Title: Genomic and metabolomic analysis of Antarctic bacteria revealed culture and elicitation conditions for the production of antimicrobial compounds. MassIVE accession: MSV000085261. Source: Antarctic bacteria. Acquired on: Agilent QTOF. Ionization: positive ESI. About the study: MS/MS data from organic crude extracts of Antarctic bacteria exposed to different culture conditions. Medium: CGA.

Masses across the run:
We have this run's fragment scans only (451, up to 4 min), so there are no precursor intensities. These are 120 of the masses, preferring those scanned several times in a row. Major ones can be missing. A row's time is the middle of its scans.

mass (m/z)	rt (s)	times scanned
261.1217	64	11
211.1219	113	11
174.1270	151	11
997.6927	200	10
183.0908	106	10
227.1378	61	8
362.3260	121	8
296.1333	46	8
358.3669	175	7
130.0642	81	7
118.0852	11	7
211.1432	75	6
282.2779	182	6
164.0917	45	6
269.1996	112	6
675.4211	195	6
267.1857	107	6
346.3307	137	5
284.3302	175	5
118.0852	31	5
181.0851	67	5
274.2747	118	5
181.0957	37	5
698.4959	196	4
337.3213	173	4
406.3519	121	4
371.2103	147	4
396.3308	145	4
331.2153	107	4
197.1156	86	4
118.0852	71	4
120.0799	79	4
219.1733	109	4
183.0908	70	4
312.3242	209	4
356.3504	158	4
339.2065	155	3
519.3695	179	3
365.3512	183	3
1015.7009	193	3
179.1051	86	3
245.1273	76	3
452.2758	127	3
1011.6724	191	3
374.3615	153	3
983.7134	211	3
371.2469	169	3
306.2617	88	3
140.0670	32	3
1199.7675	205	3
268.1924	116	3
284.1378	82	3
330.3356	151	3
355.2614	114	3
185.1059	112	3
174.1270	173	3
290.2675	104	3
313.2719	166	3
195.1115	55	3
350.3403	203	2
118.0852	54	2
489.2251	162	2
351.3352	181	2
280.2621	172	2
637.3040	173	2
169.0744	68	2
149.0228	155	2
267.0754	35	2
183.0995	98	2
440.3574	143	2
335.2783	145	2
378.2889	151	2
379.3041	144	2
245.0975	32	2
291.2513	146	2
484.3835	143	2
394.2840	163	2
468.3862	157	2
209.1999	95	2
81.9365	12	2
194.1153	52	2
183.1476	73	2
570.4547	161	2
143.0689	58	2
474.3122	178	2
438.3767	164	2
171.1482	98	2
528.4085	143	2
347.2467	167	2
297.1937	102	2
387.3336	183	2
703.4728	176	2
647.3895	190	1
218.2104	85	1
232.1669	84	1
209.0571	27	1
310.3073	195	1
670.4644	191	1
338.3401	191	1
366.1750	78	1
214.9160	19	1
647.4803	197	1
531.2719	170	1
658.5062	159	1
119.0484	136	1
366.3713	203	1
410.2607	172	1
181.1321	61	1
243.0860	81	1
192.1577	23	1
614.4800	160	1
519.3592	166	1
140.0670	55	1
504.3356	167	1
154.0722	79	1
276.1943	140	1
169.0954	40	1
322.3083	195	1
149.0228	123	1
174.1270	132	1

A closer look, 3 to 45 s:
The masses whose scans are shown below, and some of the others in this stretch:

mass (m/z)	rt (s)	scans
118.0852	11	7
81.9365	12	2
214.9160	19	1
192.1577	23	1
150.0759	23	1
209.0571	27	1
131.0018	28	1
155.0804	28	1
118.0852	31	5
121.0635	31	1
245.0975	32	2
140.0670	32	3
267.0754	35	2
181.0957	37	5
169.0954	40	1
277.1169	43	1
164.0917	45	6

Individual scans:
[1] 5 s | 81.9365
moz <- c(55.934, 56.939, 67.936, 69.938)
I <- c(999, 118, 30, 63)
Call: Reads as inorganic or metal-containing ion. Estimated probability 0.80.

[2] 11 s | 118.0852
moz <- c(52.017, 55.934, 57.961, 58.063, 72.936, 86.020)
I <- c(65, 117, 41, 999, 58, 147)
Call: Neutral losses: C2H4O2 to 58.063. Best ion formula, uncertain: C5H12NO2+. Estimated probability 0.89.

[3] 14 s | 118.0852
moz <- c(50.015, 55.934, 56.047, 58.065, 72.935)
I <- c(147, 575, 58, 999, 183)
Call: Neutral losses: C2H4O2 to 58.065. Best ion formula, uncertain: C5H12NO2+. Estimated probability 0.89. Class: Carboxylic acids and derivatives.

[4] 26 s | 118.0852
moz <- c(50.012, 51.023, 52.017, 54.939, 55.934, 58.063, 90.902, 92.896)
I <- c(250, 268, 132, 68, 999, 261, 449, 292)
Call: Reads as inorganic or metal-containing ion. Estimated probability 0.80.

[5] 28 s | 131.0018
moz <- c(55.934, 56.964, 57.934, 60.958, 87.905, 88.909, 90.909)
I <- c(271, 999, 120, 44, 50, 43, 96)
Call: Reads as inorganic or metal-containing ion. Estimated probability 0.80.

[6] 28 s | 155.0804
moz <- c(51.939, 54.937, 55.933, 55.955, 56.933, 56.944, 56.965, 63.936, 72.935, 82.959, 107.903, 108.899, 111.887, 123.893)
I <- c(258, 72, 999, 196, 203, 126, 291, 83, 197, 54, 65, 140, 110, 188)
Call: Best ion formula, uncertain: C7H11N2O2+. A better scan would help confirm this. Some main peaks are unassigned, so the spectrum may be mixed.

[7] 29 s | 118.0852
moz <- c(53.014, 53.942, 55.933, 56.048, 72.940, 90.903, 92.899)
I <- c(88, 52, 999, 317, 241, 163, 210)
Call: Best ion formula, uncertain: C5H12NO2+. Some main peaks are unassigned, so the spectrum may be mixed.

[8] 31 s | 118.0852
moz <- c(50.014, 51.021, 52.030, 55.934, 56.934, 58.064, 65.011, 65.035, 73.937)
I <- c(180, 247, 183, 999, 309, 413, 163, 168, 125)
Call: Neutral losses: C2H4O2 to 58.064. Composition C5H12NO2+; not identified further. A better scan would help confirm this. Some main peaks are unassigned, so the spectrum may be mixed.

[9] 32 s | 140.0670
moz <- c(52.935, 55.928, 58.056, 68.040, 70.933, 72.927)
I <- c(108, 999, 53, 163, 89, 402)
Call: Composition C5H11NNaO2+; not identified further. This ion alone may not settle the call. Some main peaks are unassigned, so the spectrum may be mixed.

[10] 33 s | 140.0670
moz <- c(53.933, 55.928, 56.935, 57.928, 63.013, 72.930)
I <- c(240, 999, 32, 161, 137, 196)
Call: Best ion formula, uncertain: C5H11NNaO2+. This ion alone may not settle the call. Some main peaks are unassigned, so the spectrum may be mixed.

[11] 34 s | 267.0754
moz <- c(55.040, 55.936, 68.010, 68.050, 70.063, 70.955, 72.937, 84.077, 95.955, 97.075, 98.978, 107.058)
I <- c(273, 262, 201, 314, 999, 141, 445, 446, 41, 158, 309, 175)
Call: Best ion formula, uncertain: C15H11N2O3+. A better scan would help confirm this.

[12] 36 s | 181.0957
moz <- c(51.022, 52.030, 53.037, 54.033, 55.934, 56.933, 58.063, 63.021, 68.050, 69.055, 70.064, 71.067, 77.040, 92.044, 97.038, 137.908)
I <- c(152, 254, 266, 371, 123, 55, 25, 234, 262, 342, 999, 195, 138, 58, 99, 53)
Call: Composition C9H13N2O2+; not identified further. A better scan would help confirm this. Estimated probability 0.97.

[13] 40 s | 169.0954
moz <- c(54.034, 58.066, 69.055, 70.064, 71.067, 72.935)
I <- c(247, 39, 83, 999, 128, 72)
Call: Fragments: 70.064 C4H8N+, 54.034 C3H4N+. Best ion formula, uncertain: C8H13N2O2+. Estimated probability 0.73.

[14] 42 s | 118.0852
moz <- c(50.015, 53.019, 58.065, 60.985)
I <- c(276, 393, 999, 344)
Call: Neutral losses: C2H4O2 to 58.065. Best ion formula, uncertain: C5H12NO2+. Estimated probability 0.80.

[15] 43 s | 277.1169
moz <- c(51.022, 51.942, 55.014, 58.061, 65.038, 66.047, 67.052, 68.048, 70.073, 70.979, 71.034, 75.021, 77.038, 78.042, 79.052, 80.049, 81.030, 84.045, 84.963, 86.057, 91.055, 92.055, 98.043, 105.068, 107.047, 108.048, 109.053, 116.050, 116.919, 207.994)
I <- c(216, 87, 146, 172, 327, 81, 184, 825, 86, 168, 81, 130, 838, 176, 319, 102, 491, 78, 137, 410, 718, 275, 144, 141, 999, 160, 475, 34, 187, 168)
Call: Fragments: 105.068 C8H9+, 91.055 C7H7+, 77.038 C6H5+, 68.048 C4H6N+, 65.038 C5H5+, 51.022 C4H3+. Composition C14H17N2O4+; not identified further. Estimated probability 0.93. Class: Carboxylic acids and derivatives.

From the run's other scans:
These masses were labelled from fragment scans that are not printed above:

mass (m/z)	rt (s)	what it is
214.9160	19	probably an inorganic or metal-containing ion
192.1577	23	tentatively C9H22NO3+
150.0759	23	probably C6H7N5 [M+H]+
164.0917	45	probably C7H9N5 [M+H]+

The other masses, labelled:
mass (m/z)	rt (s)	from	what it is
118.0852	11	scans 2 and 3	tentatively C5H12NO2+
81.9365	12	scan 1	probably an inorganic or metal-containing ion
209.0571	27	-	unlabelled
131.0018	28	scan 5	probably an inorganic or metal-containing ion
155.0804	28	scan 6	tentatively C7H11N2O2+ (the spectrum may be mixed)
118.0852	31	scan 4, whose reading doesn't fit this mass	unlabelled
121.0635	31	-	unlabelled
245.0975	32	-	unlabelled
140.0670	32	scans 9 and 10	probably C5H11NNaO2+ (the spectrum may be mixed)
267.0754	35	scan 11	tentatively C15H11N2O3+
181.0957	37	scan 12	probably C9H13N2O2+
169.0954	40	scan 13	tentatively C8H13N2O2+
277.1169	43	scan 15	C14H17N2O4+